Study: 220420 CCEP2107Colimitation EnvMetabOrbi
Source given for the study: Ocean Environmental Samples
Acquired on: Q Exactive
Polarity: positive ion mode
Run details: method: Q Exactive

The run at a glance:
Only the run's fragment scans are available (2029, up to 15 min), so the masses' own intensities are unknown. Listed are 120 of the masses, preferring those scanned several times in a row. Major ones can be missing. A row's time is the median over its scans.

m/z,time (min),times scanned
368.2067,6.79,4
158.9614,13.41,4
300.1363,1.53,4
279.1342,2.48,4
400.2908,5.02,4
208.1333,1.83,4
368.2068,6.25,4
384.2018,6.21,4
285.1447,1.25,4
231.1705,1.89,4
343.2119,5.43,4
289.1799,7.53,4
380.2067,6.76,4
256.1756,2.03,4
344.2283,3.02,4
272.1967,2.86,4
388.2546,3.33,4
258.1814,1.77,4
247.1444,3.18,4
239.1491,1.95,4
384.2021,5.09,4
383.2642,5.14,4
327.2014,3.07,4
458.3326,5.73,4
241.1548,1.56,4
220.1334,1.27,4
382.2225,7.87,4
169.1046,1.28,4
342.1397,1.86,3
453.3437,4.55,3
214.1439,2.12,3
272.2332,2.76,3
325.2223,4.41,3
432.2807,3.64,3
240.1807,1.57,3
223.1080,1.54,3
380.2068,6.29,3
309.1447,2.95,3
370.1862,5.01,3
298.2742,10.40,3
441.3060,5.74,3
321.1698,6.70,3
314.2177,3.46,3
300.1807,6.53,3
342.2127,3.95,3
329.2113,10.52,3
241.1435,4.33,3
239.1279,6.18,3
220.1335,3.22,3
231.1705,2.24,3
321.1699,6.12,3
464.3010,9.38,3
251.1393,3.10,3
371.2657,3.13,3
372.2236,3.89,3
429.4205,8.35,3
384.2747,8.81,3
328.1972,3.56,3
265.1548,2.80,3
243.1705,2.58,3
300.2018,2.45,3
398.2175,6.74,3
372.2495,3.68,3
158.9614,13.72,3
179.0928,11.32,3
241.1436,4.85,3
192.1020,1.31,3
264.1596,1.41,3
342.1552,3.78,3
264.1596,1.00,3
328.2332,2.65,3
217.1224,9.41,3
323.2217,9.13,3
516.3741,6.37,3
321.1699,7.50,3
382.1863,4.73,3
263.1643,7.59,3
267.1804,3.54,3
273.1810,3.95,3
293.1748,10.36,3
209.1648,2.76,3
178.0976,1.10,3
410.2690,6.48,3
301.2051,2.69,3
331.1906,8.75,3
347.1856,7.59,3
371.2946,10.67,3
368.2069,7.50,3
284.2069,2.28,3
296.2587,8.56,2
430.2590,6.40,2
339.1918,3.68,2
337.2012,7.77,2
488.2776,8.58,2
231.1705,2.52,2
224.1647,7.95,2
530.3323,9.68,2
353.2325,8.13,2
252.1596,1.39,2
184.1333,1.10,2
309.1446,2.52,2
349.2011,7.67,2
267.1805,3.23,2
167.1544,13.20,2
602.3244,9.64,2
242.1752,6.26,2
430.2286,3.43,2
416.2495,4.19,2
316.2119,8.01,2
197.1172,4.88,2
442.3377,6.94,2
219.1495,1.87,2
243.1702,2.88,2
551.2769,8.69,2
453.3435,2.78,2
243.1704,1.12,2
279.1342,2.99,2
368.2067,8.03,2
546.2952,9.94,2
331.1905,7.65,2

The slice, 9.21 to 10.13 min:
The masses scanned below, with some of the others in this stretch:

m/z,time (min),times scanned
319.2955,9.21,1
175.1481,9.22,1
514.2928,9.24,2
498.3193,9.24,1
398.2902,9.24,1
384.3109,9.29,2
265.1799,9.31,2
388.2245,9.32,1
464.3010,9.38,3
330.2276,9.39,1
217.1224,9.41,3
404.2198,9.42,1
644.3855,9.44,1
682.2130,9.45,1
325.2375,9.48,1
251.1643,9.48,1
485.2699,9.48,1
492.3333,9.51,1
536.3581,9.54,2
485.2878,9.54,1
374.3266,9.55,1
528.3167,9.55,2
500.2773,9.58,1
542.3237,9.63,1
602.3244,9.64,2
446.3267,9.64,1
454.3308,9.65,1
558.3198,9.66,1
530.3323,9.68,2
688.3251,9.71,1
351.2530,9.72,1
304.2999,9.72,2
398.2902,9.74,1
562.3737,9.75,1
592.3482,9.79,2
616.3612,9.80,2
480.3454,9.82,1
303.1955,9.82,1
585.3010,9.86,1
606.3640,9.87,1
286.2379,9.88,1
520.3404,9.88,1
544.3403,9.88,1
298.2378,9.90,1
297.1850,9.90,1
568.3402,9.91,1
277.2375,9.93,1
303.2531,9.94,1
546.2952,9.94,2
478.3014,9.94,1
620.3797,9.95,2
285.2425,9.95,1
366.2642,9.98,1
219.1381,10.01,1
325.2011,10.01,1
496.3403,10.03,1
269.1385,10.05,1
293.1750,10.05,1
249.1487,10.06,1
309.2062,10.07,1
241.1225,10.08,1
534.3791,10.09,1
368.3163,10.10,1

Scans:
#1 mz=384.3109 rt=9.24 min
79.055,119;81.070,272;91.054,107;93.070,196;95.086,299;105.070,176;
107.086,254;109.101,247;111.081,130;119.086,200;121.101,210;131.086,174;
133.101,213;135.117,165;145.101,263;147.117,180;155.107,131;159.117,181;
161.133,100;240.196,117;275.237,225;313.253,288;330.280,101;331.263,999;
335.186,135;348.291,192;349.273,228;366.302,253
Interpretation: Ion formula C22H42NO4+; adduct and structure open. Estimated probability 1.00.
Annotated peaks:
  366.302: C22H40NO3+ (loss of H2O)
  349.273: C22H37O3+ (loss of H2O + NH3)
  348.291: C22H38NO2+ (loss of 2 H2O)
  331.263: C22H35O2+ (loss of 2 H2O + NH3)
  330.280: C22H36NO+ (loss of 3 H2O)
  313.253: C22H33O+
  275.237: C19H31O+
  240.196: C14H26NO2+
  161.133: C12H17+
  159.117: C12H15+
  155.107: C9H15O2+
  147.117: C11H15+
  135.117: C10H15+
  131.086: C10H11+
  119.086: C9H11+
  111.081: C7H11O+
  109.101: C8H13+
  107.086: C8H11+
  105.070: C8H9+
  95.086: C7H11+
  93.070: C7H9+
  91.054: C7H7+
  81.070: C6H9+
  79.055: C6H7+

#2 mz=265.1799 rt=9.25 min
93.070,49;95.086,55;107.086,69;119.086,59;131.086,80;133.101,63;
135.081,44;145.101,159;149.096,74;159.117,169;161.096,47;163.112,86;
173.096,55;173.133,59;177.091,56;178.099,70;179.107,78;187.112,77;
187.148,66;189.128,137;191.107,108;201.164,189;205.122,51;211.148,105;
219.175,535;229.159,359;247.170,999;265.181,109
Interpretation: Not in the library, but it fragments like Damsin (C=C1C(=O)OC2C1CCC(C)C1CCC(=O)C12C) offset by +16.0313 = +CH4. Formula C16H24O3, [M+H]+. Treat the relationship as a lead only.
Annotated peaks:
  265.181: C16H25O3+ (precursor)
  247.170: C16H23O2+ (loss of H2O)
  229.159: C16H21O+ (loss of 2 H2O)
  219.175: C15H23O+ (loss of CH2O2)
  211.148: C16H19+ (loss of 3 H2O)
  205.122: C13H17O2+ (loss of C3H8O)
  201.164: C15H21+ (loss of CH2O2 + H2O)
  191.107: C12H15O2+ (loss of C4H10O)
  189.128: C13H17O+ (loss of C3H8O2)
  187.148: C14H19+ (loss of C2H6O3)
  187.112: C13H15O+
  177.091: C11H13O2+ (loss of C5H12O)
  173.133: C13H17+ (loss of C3H8O3)
  163.112: C11H15O+
  161.096: C11H13O+
  159.117: C12H15+
  149.096: C10H13O+
  135.081: C9H11O+
  131.086: C10H11+
  119.086: C9H11+
  107.086: C8H11+
  95.086: C7H11+
  93.070: C7H9+

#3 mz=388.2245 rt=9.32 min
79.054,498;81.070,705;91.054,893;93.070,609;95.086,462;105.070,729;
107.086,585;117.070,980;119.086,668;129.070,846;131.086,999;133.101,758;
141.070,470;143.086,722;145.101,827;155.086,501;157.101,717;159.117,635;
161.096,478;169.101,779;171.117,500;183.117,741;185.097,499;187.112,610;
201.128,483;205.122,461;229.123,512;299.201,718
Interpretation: Fragments with one fitting formula: 171.117 C13H15+, 169.101 C13H13+, 159.117 C12H15+, 157.101 C12H13+, 155.086 C12H11+, 143.086 C11H11+, 141.070 C11H9+, 131.086 C10H11+, 129.070 C10H9+, 119.086 C9H11+, 117.070 C9H9+, 107.086 C8H11+, 105.070 C8H9+, 95.086 C7H11+, 93.070 C7H9+, 91.054 C7H7+, 81.070 C6H9+, 79.054 C6H7+. Possible markers: 91.054 (benzyl or tropylium).

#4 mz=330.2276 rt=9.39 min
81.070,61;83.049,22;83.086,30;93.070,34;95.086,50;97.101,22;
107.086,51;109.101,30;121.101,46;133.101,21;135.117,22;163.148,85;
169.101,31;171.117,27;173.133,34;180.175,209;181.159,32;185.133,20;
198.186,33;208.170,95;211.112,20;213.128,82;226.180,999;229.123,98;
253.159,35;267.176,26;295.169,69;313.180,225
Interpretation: Ion C17H32NO5+, likely [M+H]+ of C17H31NO5; structure open. Estimated probability 0.71.
Annotated peaks:
  226.180: C13H24NO2+
  213.128: C15H17O+
  208.170: C13H22NO+
  180.175: C12H22N+
  163.148: C12H19+
  107.086: C8H11+
  95.086: C7H11+
  81.070: C6H9+

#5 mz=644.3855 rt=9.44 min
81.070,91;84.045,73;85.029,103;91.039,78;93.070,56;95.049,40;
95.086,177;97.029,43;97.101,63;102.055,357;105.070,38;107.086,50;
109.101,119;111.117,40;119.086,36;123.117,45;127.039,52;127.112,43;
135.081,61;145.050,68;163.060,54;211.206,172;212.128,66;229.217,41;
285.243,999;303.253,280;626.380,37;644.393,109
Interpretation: Ion formula C29H58NO14+; adduct and structure open. Estimated probability 0.99. Class: Glycerolipids.
Annotated peaks:
  644.393: C29H58NO14+ (precursor)
  303.253: C17H35O4+
  285.243: C17H33O3+
  229.217: C14H29O2+
  212.128: C11H18NO3+
  211.206: C14H27O+
  163.060: C6H11O5+
  145.050: C6H9O4+
  135.081: C9H11O+
  127.112: C8H15O+
  127.039: C6H7O3+
  123.117: C9H15+
  111.117: C8H15+
  109.101: C8H13+
  107.086: C8H11+
  97.101: C7H13+
  97.029: C5H5O2+
  95.086: C7H11+
  95.049: C6H7O+
  93.070: C7H9+
  91.039: C3H7O3+
  85.029: C4H5O2+
  81.070: C6H9+

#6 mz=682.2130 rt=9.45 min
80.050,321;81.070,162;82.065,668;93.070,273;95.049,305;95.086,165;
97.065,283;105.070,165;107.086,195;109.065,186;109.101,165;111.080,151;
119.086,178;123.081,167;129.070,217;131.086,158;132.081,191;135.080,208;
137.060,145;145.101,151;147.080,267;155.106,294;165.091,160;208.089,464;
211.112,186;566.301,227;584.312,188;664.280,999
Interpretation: Fragments with one fitting formula: 165.091 C10H13O2+, 155.106 C9H15O2+, 135.080 C9H11O+, 132.081 C9H10N+, 131.086 C10H11+, 129.070 C10H9+, 123.081 C8H11O+, 119.086 C9H11+, 111.080 C7H11O+, 109.101 C8H13+, 109.065 C7H9O+, 107.086 C8H11+, 105.070 C8H9+, 97.065 C6H9O+, 95.086 C7H11+, 95.049 C6H7O+, 93.070 C7H9+, 82.065 C5H8N+, 81.070 C6H9+, 80.050 C5H6N+.

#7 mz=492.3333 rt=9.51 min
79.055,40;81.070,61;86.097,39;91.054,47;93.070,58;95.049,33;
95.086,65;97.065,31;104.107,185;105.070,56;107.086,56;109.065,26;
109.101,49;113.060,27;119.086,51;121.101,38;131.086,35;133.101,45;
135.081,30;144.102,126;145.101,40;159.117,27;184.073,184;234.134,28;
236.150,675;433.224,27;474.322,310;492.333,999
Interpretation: Fragments are those of a lyso-DGTS or lyso-DGTA betaine lipid. Mass fits LDGTS 18:5, C28H45NO6, as [M+H]+.
Annotated peaks:
  492.333: C28H46NO6+ (precursor)
  474.322: C28H44NO5+ (loss of H2O)
  236.150: C10H22NO5+
  234.134: C10H20NO5+
  159.117: C12H15+
  144.102: C7H14NO2+
  135.081: C9H11O+
  131.086: C10H11+
  119.086: C9H11+
  113.060: C6H9O2+
  109.101: C8H13+
  107.086: C8H11+
  105.070: C8H9+
  97.065: C6H9O+
  95.086: C7H11+
  95.049: C6H7O+
  93.070: C7H9+
  91.054: C7H7+
  81.070: C6H9+
  79.055: C6H7+

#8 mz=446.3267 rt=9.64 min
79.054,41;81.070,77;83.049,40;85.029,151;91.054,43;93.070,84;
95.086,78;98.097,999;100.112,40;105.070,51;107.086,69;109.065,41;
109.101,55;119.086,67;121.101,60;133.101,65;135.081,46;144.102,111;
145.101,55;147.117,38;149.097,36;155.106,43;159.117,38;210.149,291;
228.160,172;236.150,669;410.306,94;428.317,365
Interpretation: Ion formula C27H44NO4+; adduct and structure open. Estimated probability 0.99.
Annotated peaks:
  428.317: C27H42NO3+ (loss of H2O)
  410.306: C27H40NO2+ (loss of 2 H2O)
  228.160: C12H22NO3+
  210.149: C12H20NO2+
  155.106: C9H15O2+
  144.102: C7H14NO2+
  135.081: C9H11O+
  119.086: C9H11+
  109.101: C8H13+
  109.065: C7H9O+
  107.086: C8H11+
  105.070: C8H9+
  98.097: C6H12N+
  95.086: C7H11+
  93.070: C7H9+
  91.054: C7H7+
  85.029: C4H5O2+
  83.049: C5H7O+
  81.070: C6H9+
  79.054: C6H7+

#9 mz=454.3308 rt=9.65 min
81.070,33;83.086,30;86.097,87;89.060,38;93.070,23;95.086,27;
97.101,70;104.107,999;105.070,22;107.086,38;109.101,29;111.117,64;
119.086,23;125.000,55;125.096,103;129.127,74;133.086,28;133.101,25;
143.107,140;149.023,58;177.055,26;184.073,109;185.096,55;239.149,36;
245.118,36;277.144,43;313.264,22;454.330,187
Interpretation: Ion C22H49NO6P+, likely [M+H]+ of C22H48NO6P; structure open. Estimated probability 0.93. Class: Glycerophospholipids.
Annotated peaks:
  454.330: C22H49NO6P+ (precursor)
  185.096: C13H13O+
  184.073: C5H15NO4P+
  143.107: C8H15O2+
  129.127: C8H17O+
  125.096: C8H13O+
  125.000: C2H6O4P+
  111.117: C8H15+
  104.107: C5H14NO+
  97.101: C7H13+
  86.097: C5H12N+

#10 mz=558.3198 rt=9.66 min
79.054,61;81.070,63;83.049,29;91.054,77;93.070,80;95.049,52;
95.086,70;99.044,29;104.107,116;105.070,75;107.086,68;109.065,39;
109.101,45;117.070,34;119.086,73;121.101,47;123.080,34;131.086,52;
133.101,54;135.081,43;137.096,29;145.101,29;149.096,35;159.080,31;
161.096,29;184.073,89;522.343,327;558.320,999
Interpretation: Losses from the precursor: HCl to 522.343. Fragments with one fitting formula: 159.080 C11H11O+, 149.096 C10H13O+, 137.096 C9H13O+, 135.081 C9H11O+, 131.086 C10H11+, 123.080 C8H11O+, 119.086 C9H11+, 117.070 C9H9+, 109.101 C8H13+, 109.065 C7H9O+, 107.086 C8H11+, 105.070 C8H9+, 104.107 C5H14NO+, 99.044 C5H7O2+, 95.086 C7H11+, 95.049 C6H7O+, 93.070 C7H9+, 91.054 C7H7+, 83.049 C5H7O+, 81.070 C6H9+, 79.054 C6H7+. Possible markers: 104.107 (choline), 91.054 (benzyl or tropylium).

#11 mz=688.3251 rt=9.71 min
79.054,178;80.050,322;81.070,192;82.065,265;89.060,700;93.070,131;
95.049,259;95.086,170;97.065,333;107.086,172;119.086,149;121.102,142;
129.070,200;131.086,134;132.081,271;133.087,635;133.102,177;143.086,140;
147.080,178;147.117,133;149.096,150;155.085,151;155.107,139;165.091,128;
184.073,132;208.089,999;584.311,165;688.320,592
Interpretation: Fragments with one fitting formula: 165.091 C10H13O2+, 155.107 C9H15O2+, 155.085 C12H11+, 149.096 C10H13O+, 147.117 C11H15+, 143.086 C11H11+, 132.081 C9H10N+, 131.086 C10H11+, 129.070 C10H9+, 119.086 C9H11+, 107.086 C8H11+, 97.065 C6H9O+, 95.086 C7H11+, 95.049 C6H7O+, 93.070 C7H9+, 89.060 C4H9O2+, 82.065 C5H8N+, 81.070 C6H9+, 80.050 C5H6N+, 79.054 C6H7+. Possible markers: 89.060 (polyethylene glycol unit).

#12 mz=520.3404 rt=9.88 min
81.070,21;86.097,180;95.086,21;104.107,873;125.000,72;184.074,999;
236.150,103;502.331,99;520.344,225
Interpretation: LPC 18:2, C26H50NO7P, [M+H]+; lysophosphatidylcholine by its class-specific fragments. The chain is known only by its carbons and double bonds.
Annotated peaks:
  520.344: C26H51NO7P+ (precursor)
  184.074: C5H15NO4P+
  125.000: C2H6O4P+
  104.107: C5H14NO+
  86.097: C5H12N+

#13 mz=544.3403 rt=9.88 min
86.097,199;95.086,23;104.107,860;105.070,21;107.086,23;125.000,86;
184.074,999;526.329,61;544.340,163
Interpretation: lysophosphatidylcholine; LPC 20:4; C28H50NO7P; [M+H]+.
Annotated peaks:
  544.340: C28H51NO7P+ (precursor)
  526.329: C28H49NO6P+ (loss of H2O)
  184.074: C5H15NO4P+
  125.000: C2H6O4P+
  104.107: C5H14NO+
  86.097: C5H12N+

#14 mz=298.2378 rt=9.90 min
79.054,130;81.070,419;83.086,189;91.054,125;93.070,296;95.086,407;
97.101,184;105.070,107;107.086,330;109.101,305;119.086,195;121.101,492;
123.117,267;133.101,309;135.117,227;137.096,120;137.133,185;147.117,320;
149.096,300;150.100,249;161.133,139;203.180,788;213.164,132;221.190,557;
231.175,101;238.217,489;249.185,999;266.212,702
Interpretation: Ion formula C17H32NO3+; adduct and structure open. Estimated probability 0.97.
Annotated peaks:
  266.212: C16H28NO2+ (loss of CH4O)
  249.185: C16H25O2+
  238.217: C15H28NO+ (loss of C2H4O2)
  231.175: C16H23O+
  221.190: C15H25O+ (loss of C2H7NO2)
  213.164: C16H21+
  203.180: C15H23+
  161.133: C12H17+
  149.096: C10H13O+
  147.117: C11H15+
  137.133: C10H17+
  137.096: C9H13O+
  135.117: C10H15+
  123.117: C9H15+
  119.086: C9H11+
  109.101: C8H13+
  107.086: C8H11+
  105.070: C8H9+
  97.101: C7H13+
  95.086: C7H11+
  93.070: C7H9+
  91.054: C7H7+
  83.086: C6H11+
  81.070: C6H9+
  79.054: C6H7+

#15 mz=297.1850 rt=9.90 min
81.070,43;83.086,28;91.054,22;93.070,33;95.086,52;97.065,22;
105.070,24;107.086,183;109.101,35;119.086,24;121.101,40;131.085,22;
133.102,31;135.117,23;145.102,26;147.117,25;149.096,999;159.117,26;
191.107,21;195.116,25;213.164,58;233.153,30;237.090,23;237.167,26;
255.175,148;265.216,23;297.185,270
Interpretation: Ion formula C20H25O2+; adduct and structure open. Estimated probability 1.00.
Annotated peaks:
  297.185: C20H25O2+ (precursor)
  255.175: C18H23O+ (loss of C2H2O)
  213.164: C16H21+ (loss of C4H4O2)
  149.096: C10H13O+
  107.086: C8H11+
  95.086: C7H11+
  81.070: C6H9+

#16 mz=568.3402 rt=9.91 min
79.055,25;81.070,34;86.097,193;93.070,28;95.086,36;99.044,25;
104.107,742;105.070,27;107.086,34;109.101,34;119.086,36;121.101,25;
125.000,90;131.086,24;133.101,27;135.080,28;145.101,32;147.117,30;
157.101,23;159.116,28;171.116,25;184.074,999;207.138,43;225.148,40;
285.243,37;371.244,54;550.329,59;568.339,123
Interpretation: [M+H]+ of LPC 22:6, C30H50NO7P (rule-based lipid annotation).
Annotated peaks:
  568.339: C30H51NO7P+ (precursor)
  550.329: C30H49NO6P+ (loss of H2O)
  225.148: C13H21O3+
  207.138: C13H19O2+
  184.074: C5H15NO4P+
  125.000: C2H6O4P+
  104.107: C5H14NO+
  86.097: C5H12N+

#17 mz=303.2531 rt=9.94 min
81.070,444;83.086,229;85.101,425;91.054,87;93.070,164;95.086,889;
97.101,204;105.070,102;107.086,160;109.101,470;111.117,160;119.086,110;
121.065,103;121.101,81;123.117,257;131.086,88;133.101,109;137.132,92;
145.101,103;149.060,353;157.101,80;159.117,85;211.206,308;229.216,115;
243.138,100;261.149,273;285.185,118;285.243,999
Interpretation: A weak lead: MG 14:0, C17H34O4, [M+H]+. Estimated probability 0.62.
Annotated peaks:
  285.243: C17H33O3+ (loss of H2O)
  229.216: C14H29O2+ (loss of C3H6O2)
  211.206: C14H27O+ (loss of C3H8O3)
  159.117: C12H15+
  137.132: C10H17+
  131.086: C10H11+
  123.117: C9H15+
  121.065: C8H9O+
  119.086: C9H11+
  111.117: C8H15+
  109.101: C8H13+
  107.086: C8H11+
  105.070: C8H9+
  97.101: C7H13+
  95.086: C7H11+
  93.070: C7H9+
  91.054: C7H7+
  85.101: C6H13+
  83.086: C6H11+
  81.070: C6H9+

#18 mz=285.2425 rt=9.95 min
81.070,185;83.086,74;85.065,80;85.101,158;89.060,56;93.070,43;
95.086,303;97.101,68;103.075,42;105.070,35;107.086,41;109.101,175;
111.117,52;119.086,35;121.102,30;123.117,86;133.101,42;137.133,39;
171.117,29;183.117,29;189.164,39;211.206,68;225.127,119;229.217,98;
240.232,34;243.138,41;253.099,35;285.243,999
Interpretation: Elutes with scan 17, and the two masses fit one molecule, C17H34O4, as [M+H]+ there and [M+H-H2O]+ here. That would make the ion C17H33O3+.
Annotated peaks:
  285.243: C17H33O3+ (precursor)
  229.217: C14H29O2+ (loss of C3H4O)
  211.206: C14H27O+ (loss of C3H6O2)
  189.164: C14H21+
  137.133: C10H17+
  123.117: C9H15+
  119.086: C9H11+
  111.117: C8H15+
  109.101: C8H13+
  107.086: C8H11+
  105.070: C8H9+
  103.075: C5H11O2+
  97.101: C7H13+
  95.086: C7H11+
  93.070: C7H9+
  85.101: C6H13+
  85.065: C5H9O+
  83.086: C6H11+
  81.070: C6H9+

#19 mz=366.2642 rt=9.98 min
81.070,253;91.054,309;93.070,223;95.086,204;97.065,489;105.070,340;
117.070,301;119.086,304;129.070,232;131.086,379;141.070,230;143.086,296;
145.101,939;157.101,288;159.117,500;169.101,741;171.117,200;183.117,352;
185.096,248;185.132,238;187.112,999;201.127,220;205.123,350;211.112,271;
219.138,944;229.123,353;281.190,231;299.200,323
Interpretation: Ion C21H36NO4+, likely [M+NH4]+ of C21H32O4; structure open. Estimated probability 0.97.
Annotated peaks:
  299.200: C20H27O2+
  281.190: C20H25O+
  219.138: C14H19O2+
  205.123: C13H17O2+
  201.127: C14H17O+
  187.112: C13H15O+
  185.132: C14H17+
  185.096: C13H13O+
  183.117: C14H15+
  171.117: C13H15+
  169.101: C13H13+
  159.117: C12H15+
  157.101: C12H13+
  143.086: C11H11+
  141.070: C11H9+
  131.086: C10H11+
  129.070: C10H9+
  119.086: C9H11+
  117.070: C9H9+
  105.070: C8H9+
  97.065: C6H9O+
  95.086: C7H11+
  93.070: C7H9+
  91.054: C7H7+
  81.070: C6H9+

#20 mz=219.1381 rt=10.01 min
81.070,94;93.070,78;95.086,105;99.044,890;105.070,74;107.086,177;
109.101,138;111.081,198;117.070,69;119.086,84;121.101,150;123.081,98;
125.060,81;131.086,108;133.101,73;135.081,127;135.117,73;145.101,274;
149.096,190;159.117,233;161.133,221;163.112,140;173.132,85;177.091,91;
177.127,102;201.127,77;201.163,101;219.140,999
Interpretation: Ion formula C14H19O2+; adduct and structure open. Estimated probability 0.99.
Annotated peaks:
  219.140: C14H19O2+ (precursor)
  201.127: C14H17O+ (loss of H2O)
  177.127: C12H17O+ (loss of C2H2O)
  177.091: C11H13O2+ (loss of C3H6)
  173.132: C13H17+ (loss of CH2O2)
  163.112: C11H15O+ (loss of C3H4O)
  161.133: C12H17+ (loss of C2H2O2)
  159.117: C12H15+ (loss of C2H4O2)
  149.096: C10H13O+ (loss of C4H6O)
  135.117: C10H15+ (loss of C4H4O2)
  135.081: C9H11O+ (loss of C5H8O)
  131.086: C10H11+ (loss of C4H8O2)
  125.060: C7H9O2+ (loss of C7H10)
  123.081: C8H11O+ (loss of C6H8O)
  119.086: C9H11+
  117.070: C9H9+
  111.081: C7H11O+
  109.101: C8H13+
  107.086: C8H11+
  105.070: C8H9+
  99.044: C5H7O2+
  95.086: C7H11+
  93.070: C7H9+
  81.070: C6H9+

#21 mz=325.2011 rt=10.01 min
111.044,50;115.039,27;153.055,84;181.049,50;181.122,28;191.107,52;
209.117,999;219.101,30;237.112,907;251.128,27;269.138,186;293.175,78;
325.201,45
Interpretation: Tentative composition C18H29O5+. Estimated probability 0.84.
Annotated peaks:
  325.201: C18H29O5+ (precursor)
  293.175: C17H25O4+ (loss of CH4O)
  269.138: C14H21O5+ (loss of C4H8)
  237.112: C13H17O4+ (loss of C5H12O)
  209.117: C12H17O3+
  191.107: C12H15O2+
  181.049: C9H9O4+
  153.055: C8H9O3+
  111.044: C6H7O2+

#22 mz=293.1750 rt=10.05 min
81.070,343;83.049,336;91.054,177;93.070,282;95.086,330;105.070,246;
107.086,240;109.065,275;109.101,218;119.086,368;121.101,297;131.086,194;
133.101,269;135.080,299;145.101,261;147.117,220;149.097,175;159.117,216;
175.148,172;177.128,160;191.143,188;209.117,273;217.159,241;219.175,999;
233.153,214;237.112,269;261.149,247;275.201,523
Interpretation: Ion formula C17H25O4+; adduct and structure open. Estimated probability 0.98.
Annotated peaks:
  261.149: C16H21O3+ (loss of CH4O)
  237.112: C13H17O4+ (loss of C4H8)
  233.153: C15H21O2+ (loss of C2H4O2)
  219.175: C15H23O+ (loss of C2H2O3)
  217.159: C15H21O+ (loss of C2H4O3)
  209.117: C12H17O3+ (loss of C5H8O)
  191.143: C13H19O+
  177.128: C12H17O+
  175.148: C13H19+
  159.117: C12H15+
  149.097: C10H13O+
  147.117: C11H15+
  135.080: C9H11O+
  131.086: C10H11+
  119.086: C9H11+
  109.101: C8H13+
  109.065: C7H9O+
  107.086: C8H11+
  105.070: C8H9+
  95.086: C7H11+
  93.070: C7H9+
  91.054: C7H7+
  83.049: C5H7O+
  81.070: C6H9+

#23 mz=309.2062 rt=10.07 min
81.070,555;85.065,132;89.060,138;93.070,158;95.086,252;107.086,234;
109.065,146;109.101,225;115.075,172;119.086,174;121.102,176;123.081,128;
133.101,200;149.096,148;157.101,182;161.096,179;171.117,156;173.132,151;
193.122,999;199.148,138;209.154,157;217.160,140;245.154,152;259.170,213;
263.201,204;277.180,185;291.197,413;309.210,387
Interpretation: Ion formula C18H29O4+; adduct and structure open. Estimated probability 0.99.
Annotated peaks:
  291.197: C18H27O3+ (loss of H2O)
  277.180: C17H25O3+ (loss of CH4O)
  263.201: C17H27O2+ (loss of CH2O2)
  259.170: C17H23O2+
  245.154: C16H21O2+
  217.160: C15H21O+ (loss of C3H8O3)
  209.154: C13H21O2+
  199.148: C15H19+
  193.122: C12H17O2+
  173.132: C13H17+
  161.096: C11H13O+
  157.101: C12H13+
  149.096: C10H13O+
  123.081: C8H11O+
  119.086: C9H11+
  115.075: C6H11O2+
  109.101: C8H13+
  109.065: C7H9O+
  107.086: C8H11+
  95.086: C7H11+
  93.070: C7H9+
  85.065: C5H9O+
  81.070: C6H9+

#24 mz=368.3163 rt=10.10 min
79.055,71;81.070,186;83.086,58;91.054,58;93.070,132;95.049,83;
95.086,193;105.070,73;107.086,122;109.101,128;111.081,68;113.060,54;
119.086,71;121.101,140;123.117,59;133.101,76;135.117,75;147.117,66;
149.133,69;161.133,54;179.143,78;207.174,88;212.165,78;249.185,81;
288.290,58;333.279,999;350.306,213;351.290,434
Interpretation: Ion formula C22H42NO3+; adduct and structure open. Estimated probability 1.00.
Annotated peaks:
  351.290: C22H39O3+ (loss of NH3)
  350.306: C22H40NO2+ (loss of H2O)
  333.279: C22H37O2+ (loss of H2O + NH3)
  288.290: C17H38NO2+ (loss of C5H4O)
  212.165: C12H22NO2+
  207.174: C14H23O+
  179.143: C12H19O+
  161.133: C12H17+
  149.133: C11H17+
  147.117: C11H15+
  135.117: C10H15+
  123.117: C9H15+
  119.086: C9H11+
  113.060: C6H9O2+
  111.081: C7H11O+
  109.101: C8H13+
  107.086: C8H11+
  105.070: C8H9+
  95.086: C7H11+
  95.049: C6H7O+
  93.070: C7H9+
  91.054: C7H7+
  83.086: C6H11+
  81.070: C6H9+
  79.055: C6H7+

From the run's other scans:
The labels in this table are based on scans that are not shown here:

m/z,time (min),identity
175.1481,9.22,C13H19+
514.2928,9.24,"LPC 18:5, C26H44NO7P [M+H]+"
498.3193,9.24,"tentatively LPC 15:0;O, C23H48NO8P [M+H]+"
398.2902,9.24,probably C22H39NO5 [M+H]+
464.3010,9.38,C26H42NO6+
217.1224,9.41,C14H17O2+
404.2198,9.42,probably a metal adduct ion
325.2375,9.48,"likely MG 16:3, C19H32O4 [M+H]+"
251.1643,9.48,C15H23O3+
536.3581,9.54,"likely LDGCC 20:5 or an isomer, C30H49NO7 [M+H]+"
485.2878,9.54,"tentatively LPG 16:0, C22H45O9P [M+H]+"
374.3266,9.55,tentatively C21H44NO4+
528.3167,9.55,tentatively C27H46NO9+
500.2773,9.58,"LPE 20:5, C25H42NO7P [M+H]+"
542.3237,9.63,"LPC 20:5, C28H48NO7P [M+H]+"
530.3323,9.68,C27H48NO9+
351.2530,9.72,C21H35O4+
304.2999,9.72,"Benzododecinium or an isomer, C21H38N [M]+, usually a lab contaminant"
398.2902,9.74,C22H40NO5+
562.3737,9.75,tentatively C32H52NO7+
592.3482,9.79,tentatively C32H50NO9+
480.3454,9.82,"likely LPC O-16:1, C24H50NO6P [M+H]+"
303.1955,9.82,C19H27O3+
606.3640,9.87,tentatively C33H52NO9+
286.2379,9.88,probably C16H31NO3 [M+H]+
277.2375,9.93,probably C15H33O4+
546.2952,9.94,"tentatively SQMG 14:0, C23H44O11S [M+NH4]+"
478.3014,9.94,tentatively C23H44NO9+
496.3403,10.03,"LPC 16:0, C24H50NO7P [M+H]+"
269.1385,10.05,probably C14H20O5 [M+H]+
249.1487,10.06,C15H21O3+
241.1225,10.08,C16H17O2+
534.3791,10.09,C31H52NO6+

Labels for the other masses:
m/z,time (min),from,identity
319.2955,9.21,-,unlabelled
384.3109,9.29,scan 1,C22H42NO4+
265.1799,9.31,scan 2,probably C16H24O3 [M+H]+
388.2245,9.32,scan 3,unlabelled
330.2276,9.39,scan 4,probably C17H31NO5 [M+H]+
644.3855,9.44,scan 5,C29H58NO14+
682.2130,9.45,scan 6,unlabelled
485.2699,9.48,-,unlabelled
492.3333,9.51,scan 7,"LDGTS 18:5, C28H45NO6 [M+H]+"
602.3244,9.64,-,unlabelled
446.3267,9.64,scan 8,C27H44NO4+
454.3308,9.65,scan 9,probably C22H48NO6P [M+H]+
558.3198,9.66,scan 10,unlabelled
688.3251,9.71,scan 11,unlabelled
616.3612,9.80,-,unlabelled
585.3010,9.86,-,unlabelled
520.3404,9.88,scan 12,"LPC 18:2, C26H50NO7P [M+H]+"
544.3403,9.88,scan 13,"LPC 20:4, C28H50NO7P [M+H]+"
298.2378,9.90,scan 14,C17H32NO3+
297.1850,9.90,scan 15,C20H25O2+
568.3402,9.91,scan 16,"LPC 22:6, C30H50NO7P [M+H]+"
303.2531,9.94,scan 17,"tentatively MG 14:0, C17H34O4 [M+H]+"
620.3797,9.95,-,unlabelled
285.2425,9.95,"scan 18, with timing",probably [M+H-H2O]+ of the molecule that gives 303.2531 (tentatively MG 14:0)
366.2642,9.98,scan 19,probably C21H32O4 [M+NH4]+
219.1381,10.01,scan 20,C14H19O2+
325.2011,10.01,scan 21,tentatively C18H29O5+
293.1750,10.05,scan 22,C17H25O4+
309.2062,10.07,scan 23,C18H29O4+
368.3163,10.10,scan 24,C22H42NO3+

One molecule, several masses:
- At 9.94 min, 2 masses probably come from one molecule, tentatively MG 14:0 (C17H34O4): 303.2531 [M+H]+ and 285.2425 [M+H-H2O]+.